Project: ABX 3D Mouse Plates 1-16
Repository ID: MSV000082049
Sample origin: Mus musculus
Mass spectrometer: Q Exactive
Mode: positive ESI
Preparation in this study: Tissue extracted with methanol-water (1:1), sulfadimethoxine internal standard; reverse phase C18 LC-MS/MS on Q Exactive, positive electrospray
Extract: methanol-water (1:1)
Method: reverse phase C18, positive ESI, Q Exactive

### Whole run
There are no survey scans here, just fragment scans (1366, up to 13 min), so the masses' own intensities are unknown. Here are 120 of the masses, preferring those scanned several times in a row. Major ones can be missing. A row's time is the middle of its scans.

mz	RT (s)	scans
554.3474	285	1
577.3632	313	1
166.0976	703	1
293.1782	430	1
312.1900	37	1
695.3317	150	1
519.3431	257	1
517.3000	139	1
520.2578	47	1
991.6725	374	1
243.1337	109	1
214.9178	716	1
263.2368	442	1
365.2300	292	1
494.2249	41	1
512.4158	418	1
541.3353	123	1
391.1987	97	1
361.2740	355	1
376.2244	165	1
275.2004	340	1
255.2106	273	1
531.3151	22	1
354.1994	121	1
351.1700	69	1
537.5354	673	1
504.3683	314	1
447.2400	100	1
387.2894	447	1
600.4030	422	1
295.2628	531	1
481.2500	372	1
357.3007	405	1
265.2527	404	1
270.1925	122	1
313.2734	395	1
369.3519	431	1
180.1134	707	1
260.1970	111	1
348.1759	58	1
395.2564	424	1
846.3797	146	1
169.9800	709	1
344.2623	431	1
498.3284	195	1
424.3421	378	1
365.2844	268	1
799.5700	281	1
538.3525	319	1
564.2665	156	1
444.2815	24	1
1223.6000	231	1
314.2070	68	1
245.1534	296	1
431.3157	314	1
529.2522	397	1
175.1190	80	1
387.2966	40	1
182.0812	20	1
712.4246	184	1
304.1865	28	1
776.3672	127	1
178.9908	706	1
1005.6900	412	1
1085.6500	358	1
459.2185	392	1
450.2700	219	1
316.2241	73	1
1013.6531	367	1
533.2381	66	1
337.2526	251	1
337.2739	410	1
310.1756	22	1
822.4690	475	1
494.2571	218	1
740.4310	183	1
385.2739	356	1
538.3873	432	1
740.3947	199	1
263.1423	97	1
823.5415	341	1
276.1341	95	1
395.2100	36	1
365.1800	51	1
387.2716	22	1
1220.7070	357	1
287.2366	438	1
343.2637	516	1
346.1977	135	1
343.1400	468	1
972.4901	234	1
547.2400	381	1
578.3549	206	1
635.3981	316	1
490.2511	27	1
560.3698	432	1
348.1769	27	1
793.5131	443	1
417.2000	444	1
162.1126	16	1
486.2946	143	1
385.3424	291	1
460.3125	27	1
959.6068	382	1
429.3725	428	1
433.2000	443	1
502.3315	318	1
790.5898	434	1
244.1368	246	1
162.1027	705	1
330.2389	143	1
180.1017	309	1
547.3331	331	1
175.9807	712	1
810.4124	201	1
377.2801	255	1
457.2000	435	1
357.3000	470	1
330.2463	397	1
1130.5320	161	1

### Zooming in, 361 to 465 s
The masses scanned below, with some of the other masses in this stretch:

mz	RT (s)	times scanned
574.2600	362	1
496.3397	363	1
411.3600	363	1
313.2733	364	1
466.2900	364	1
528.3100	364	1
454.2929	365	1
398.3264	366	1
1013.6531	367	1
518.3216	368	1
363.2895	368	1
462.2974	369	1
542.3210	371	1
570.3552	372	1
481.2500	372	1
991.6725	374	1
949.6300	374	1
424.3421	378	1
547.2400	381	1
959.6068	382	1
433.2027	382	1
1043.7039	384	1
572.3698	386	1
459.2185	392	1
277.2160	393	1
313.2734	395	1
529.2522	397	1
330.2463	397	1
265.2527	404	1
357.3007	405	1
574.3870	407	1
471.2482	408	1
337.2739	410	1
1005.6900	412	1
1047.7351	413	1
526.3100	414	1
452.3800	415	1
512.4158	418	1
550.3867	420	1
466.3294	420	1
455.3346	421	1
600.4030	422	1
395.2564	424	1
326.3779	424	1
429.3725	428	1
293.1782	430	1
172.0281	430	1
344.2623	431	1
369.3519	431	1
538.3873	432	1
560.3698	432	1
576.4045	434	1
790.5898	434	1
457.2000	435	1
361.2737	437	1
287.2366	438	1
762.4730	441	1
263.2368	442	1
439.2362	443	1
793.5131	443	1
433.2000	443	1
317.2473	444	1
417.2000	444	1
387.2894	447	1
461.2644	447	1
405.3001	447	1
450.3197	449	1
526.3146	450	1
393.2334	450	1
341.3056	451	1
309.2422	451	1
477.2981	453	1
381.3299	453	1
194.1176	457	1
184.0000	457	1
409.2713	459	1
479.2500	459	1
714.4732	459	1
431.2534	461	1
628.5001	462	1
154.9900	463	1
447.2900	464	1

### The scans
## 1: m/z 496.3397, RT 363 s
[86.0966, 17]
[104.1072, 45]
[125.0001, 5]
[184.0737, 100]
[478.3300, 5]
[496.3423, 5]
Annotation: Peaks explained: 184.0737 C5H15NO4P+, 104.1072 C5H14NO+. lysophosphatidylcholine; LPC 16:0; C24H50NO7P; [M+H]+.

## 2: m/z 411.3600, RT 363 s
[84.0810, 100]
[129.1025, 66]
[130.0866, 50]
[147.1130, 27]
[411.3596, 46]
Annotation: Assigned ions: 147.1130 C6H15N2O2+, 130.0866 C6H12NO2+, 84.0810 C5H10N+. C24H47N2O3+; most likely C24H46N2O3 as [M+H]+. No structure assigned.

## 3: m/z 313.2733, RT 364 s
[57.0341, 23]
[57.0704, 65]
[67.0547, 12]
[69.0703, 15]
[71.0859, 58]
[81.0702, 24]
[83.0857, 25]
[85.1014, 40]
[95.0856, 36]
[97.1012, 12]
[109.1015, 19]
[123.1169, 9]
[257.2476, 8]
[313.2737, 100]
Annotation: Assigned ions: 71.0859 C5H11+, 57.0704 C4H9+. Composition C19H37O3+; not identified further. Possibly formed in the source.

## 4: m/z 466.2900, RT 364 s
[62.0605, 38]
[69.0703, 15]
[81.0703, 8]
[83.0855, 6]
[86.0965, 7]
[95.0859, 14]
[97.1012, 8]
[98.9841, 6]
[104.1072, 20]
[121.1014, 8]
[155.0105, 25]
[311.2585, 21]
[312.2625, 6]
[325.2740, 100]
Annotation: Fragment formulas: 325.2740 C20H37O3+, 311.2585 C19H35O3+, 155.0105 C3H8O5P+, 104.1072 C5H14NO+, 69.0703 C5H9+, 62.0605 C2H8NO+. Composition C22H45NO7P+; not identified further.

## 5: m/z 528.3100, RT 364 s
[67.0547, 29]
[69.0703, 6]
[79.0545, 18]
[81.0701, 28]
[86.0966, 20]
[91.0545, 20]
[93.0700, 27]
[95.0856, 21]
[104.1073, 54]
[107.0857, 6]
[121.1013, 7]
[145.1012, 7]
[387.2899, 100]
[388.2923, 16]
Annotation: Fragments: 387.2899 C25H39O3+, 95.0856 C7H11+, 93.0700 C7H9+, 91.0545 C7H7+, 81.0701 C6H9+, 67.0547 C5H7+. Level 3: LPE 22:5 | C27H46NO7P | [M+H]+. The chain is known only by its carbons and double bonds.

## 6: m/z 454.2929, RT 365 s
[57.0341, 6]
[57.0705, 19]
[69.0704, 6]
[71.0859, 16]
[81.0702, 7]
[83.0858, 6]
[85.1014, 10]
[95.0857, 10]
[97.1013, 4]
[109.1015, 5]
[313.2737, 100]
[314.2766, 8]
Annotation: Assigned product ions: 313.2737 C19H37O3+, 95.0857 C7H11+, 85.1014 C6H13+, 81.0702 C6H9+, 71.0859 C5H11+, 57.0705 C4H9+. Fragments are those of a lysophosphatidylethanolamine. Mass fits LPE 16:0, C21H44NO7P, as [M+H]+.

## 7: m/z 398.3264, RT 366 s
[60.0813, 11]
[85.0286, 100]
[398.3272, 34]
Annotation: Fragments: 85.0286 C4H5O2+, 60.0813 C3H10N+. Composition C23H44NO4+; not identified further.

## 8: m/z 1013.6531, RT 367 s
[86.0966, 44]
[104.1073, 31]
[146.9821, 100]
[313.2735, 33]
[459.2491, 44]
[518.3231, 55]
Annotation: Peaks explained: 146.9821 C2H5NaO4P+, 86.0966 C5H12N+. Composition C48H100N2NaO14P2+; not identified further. Likely class: Glycerophospholipids.

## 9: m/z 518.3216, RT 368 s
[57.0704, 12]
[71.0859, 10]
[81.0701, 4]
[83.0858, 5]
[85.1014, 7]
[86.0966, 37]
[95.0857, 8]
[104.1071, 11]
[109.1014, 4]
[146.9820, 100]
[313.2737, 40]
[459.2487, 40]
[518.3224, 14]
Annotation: Assigned ions: 459.2487 C21H41NaO7P+, 313.2737 C19H37O3+, 146.9820 C2H5NaO4P+, 86.0966 C5H12N+. Tentative: LPC 16:0 (C24H50NO7P, [M+Na]+).

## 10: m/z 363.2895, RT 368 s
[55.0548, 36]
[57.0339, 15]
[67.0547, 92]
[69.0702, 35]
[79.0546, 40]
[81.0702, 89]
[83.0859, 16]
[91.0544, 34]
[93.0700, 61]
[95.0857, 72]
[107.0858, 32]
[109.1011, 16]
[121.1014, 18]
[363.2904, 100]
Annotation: Fragments: 95.0857 C7H11+, 93.0700 C7H9+, 81.0702 C6H9+, 67.0547 C5H7+. Composition C23H39O3+; not identified further.

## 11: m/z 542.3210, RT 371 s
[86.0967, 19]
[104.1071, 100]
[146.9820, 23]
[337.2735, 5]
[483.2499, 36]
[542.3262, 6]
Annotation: Assigned ions: 483.2499 C23H41NaO7P+, 146.9820 C2H5NaO4P+, 104.1071 C5H14NO+, 86.0967 C5H12N+. C26H50NNaO7P+; most likely C26H50NO7P as [M+Na]+. No structure assigned.

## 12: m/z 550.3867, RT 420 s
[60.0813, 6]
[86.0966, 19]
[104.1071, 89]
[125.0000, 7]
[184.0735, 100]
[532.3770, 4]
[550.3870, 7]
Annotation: Fragments: 184.0735 C5H15NO4P+, 125.0000 C2H6O4P+, 104.1071 C5H14NO+, 86.0966 C5H12N+. LPC 20:1, C28H56NO7P, [M+H]+; lysophosphatidylcholine by its class-specific fragments.

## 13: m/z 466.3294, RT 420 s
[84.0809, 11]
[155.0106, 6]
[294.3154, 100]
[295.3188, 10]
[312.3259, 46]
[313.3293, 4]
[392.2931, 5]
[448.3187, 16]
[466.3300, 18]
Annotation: Peaks explained: 448.3187 C23H47NO5P+, 312.3259 C20H42NO+, 294.3154 C20H40N+, 84.0809 C5H10N+. C23H49NO6P+; most likely C23H48NO6P as [M+H]+. No structure assigned. Likely class: Glycerophospholipids.

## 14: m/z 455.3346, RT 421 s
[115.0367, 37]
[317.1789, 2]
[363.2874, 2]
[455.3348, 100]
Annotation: Peaks explained: 363.2874 C21H40NaO3+, 115.0367 C3H8NaO3+. Composition C24H48NaO6+; not identified further.

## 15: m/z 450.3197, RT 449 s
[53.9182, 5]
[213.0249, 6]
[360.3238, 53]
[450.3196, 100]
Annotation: Ion formula probably C24H45NNaO5+.

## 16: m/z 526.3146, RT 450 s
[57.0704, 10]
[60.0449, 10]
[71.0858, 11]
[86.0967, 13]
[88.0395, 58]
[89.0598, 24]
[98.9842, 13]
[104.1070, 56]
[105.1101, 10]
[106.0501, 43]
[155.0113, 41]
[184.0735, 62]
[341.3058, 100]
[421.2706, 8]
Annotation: Assigned product ions: 341.3058 C21H41O3+, 184.0735 C5H15NO4P+, 104.1070 C5H14NO+, 88.0395 C3H6NO2+. Tentatively the lipid LPS 18:0 (C24H48NO9P, [M+H]+).

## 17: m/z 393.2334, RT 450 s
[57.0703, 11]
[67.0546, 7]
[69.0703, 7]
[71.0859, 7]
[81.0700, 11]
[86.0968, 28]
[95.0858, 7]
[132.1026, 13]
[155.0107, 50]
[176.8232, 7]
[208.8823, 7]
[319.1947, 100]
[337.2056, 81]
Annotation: By mass alone: 132.1026 C6H14NO2+, 86.0968 C5H12N+, 81.0700 C6H9+, 67.0546 C5H7+, 57.0703 C4H9+.

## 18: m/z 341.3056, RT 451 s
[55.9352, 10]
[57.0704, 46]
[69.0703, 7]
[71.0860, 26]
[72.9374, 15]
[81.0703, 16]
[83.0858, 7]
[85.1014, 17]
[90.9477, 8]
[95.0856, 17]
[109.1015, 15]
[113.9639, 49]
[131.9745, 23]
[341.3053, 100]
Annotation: Fragments: 71.0860 C5H11+, 57.0704 C4H9+. Composition C21H41O3+; not identified further.

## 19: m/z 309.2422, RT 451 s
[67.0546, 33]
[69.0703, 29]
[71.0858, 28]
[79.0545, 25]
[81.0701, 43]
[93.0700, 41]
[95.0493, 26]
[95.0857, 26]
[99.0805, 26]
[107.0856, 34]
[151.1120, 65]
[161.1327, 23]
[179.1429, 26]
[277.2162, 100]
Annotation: Neutral losses: CH4O to 277.2162. Likely the lipid FA 18:3;O methyl ester (C19H32O3, [M+H]+).

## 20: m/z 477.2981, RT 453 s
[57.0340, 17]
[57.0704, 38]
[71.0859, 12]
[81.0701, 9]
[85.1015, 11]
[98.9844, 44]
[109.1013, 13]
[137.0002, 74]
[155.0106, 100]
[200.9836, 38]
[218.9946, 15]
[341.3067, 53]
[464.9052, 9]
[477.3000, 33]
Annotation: Ion formula probably C24H46O7P+. This ion alone may not settle the call.

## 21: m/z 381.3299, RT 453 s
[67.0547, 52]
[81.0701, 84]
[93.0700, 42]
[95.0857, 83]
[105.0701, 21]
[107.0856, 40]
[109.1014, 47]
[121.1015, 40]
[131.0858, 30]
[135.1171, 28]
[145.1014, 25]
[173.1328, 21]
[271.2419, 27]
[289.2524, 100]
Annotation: By mass alone: 109.1014 C8H13+, 95.0857 C7H11+, 93.0700 C7H9+, 81.0701 C6H9+, 67.0547 C5H7+.

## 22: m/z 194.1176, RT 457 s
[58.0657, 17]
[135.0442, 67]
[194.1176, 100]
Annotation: Neutral losses: C3H9N to 135.0442. Fragments: 135.0442 C8H7O2+, 58.0657 C3H8N+. Tentatively (4-carboxyphenyl)methyl-trimethylazanium, C[N+](C)(C)Cc1ccc(C(=O)O)cc1 (C11H16NO2, [M]+).
Candidates for C11H16NO2 [M]+, with the chance of each:
- (4-carboxyphenyl)methyl-trimethylazanium, C[N+](C)(C)Cc1ccc(C(=O)O)cc1 0.58
- (3-carboxyphenyl)methyl-trimethylazanium, C[N+](C)(C)Cc1cccc(C(=O)O)c1 0.06
- other 0.36

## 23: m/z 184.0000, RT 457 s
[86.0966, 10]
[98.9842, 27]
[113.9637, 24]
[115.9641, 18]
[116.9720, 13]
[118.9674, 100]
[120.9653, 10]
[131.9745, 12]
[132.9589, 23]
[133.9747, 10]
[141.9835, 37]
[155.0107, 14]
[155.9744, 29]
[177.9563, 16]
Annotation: Reads as inorganic or metal-containing ion.

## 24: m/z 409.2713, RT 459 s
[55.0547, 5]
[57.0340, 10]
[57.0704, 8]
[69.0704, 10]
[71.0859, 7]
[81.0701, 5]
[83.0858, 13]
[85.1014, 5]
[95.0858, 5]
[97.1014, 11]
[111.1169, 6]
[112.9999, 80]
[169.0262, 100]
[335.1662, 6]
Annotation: Fragments: 169.0262 C4H10O5P+, 112.9999 CH6O4P+. C20H42O6P+; most likely C20H41O6P as [M+H]+. No structure assigned.
Candidates for C20H41O6P [M+H]+, with the chance of each:
- CCCCCCCCCCCCCCCC1OCC(COP(=O)(O)OC)O1 (in silico) 0.19
- other 0.81

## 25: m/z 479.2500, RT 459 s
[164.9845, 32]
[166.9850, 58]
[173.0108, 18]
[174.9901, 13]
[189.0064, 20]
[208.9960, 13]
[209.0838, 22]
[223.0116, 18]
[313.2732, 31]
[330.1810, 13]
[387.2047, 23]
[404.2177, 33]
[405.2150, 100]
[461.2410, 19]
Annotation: Neutral losses: H2O to 461.2410, C2H5NO2 to 404.2177.

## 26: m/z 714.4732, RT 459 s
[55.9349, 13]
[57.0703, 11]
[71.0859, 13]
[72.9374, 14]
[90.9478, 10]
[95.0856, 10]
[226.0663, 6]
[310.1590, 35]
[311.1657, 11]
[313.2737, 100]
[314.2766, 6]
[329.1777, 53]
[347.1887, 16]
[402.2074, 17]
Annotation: By mass alone: 95.0856 C7H11+, 71.0859 C5H11+, 57.0703 C4H9+.

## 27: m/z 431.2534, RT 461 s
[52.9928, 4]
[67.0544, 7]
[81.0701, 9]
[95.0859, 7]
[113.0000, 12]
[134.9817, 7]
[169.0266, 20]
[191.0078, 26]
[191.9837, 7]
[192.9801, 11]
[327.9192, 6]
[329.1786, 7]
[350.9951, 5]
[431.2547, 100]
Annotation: Comes out with scan 24, and the two masses fit one molecule, C20H41O6P, as [M+H]+ there and [M+Na]+ here. The ion is then C20H41NaO6P+.
Candidates for C20H41O6P [M+Na]+, with the chance of each:
- CCCCCCCCCCCCCCCC1OCC(COP(=O)(O)OC)O1 (in silico) 0.17
- other 0.83

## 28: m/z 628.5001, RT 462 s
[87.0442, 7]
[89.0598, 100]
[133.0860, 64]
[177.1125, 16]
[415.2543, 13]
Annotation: [M+NH4]+ of C32H66O10; a weak lead is CCCCCCCCCCCCCCOCCOCCOCCOCCOCCOCCOCCOCCOCCO or something close to it.

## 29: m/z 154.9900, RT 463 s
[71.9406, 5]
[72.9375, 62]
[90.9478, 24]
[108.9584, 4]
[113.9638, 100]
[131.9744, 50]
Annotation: Reads as inorganic or metal-containing ion.

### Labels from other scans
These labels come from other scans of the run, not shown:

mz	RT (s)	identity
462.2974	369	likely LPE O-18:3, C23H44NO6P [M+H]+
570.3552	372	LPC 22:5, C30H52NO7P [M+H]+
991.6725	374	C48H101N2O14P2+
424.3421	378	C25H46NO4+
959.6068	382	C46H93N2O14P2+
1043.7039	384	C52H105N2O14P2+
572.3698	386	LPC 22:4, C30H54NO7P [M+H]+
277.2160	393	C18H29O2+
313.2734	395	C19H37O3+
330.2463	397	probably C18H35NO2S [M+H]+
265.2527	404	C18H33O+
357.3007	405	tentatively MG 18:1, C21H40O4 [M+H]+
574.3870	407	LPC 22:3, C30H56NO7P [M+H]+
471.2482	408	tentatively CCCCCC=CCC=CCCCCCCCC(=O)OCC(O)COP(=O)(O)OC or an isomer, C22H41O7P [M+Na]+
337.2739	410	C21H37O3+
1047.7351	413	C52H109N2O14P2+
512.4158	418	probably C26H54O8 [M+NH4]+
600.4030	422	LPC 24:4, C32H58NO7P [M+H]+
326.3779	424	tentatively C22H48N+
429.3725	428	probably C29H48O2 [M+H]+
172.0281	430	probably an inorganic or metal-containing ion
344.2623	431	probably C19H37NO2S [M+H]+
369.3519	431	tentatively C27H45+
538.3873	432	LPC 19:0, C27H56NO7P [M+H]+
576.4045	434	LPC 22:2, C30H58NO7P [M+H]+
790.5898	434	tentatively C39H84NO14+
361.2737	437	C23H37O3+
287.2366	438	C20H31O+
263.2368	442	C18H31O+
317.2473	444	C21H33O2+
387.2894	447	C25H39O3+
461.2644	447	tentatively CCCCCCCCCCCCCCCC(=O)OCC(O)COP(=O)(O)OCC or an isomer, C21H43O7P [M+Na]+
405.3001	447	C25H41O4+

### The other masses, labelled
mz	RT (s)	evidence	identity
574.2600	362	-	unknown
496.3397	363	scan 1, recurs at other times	LPC 16:0, C24H50NO7P [M+H]+ (perhaps background, or a peak's tail)
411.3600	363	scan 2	probably C24H46N2O3 [M+H]+
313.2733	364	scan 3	C19H37O3+
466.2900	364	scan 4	C22H45NO7P+
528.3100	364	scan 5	LPE 22:5, C27H46NO7P [M+H]+
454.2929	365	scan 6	LPE 16:0, C21H44NO7P [M+H]+
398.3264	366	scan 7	C23H44NO4+
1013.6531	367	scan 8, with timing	probably [2M+Na]+ of the molecule that gives 518.3216 (tentatively LPC 16:0 or an isomer)
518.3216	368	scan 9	tentatively LPC 16:0 or an isomer, C24H50NO7P [M+Na]+
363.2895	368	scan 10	C23H39O3+
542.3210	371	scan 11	probably C26H50NO7P [M+Na]+
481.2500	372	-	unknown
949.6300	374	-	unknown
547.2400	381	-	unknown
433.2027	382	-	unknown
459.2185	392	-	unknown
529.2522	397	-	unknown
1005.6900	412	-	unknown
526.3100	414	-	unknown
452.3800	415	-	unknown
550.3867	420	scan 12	LPC 20:1, C28H56NO7P [M+H]+
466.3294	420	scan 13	probably C23H48NO6P [M+H]+
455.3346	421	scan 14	C24H48NaO6+
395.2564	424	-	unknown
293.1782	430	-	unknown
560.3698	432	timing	probably [M+Na]+ of the molecule that gives 538.3873 (LPC 19:0)
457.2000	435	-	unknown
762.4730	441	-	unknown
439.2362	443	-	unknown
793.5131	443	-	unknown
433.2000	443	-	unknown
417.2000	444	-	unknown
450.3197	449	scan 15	tentatively C24H45NNaO5+
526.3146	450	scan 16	tentatively LPS 18:0, C24H48NO9P [M+H]+
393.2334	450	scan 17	unknown
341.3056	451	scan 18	C21H41O3+
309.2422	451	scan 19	likely FA 18:3;O methyl ester, C19H32O3 [M+H]+
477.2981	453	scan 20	tentatively C24H46O7P+
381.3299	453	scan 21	unknown
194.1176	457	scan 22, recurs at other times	tentatively (4-carboxyphenyl)methyl-trimethylazanium, C11H16NO2 [M]+, usually a lab contaminant (perhaps background, or a peak's tail)
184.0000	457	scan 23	probably an inorganic or metal-containing ion
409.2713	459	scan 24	probably C20H41O6P [M+H]+
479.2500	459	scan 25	unknown
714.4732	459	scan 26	unknown
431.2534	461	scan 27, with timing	probably [M+Na]+ of the molecule that gives 409.2713 (C20H41O6P)
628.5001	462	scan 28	tentatively CCCCCCCCCCCCCCOCCOCCOCCOCCOCCOCCOCCOCCOCCO or an isomer, C32H66O10 [M+NH4]+, usually a lab contaminant
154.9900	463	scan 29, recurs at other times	probably an inorganic or metal-containing ion (perhaps background, or a peak's tail)
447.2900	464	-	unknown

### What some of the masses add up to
- At 368 s, 2 masses probably come from one molecule, tentatively LPC 16:0 or an isomer (C24H50NO7P): 518.3216 [M+Na]+ and 1013.6531 [2M+Na]+.
- At 432 s, 2 masses probably come from one molecule, LPC 19:0 (C27H56NO7P): 538.3873 [M+H]+ and 560.3698 [M+Na]+.
- At 459 s, 2 masses probably come from one molecule, C20H41O6P: 409.2713 [M+H]+ and 431.2534 [M+Na]+.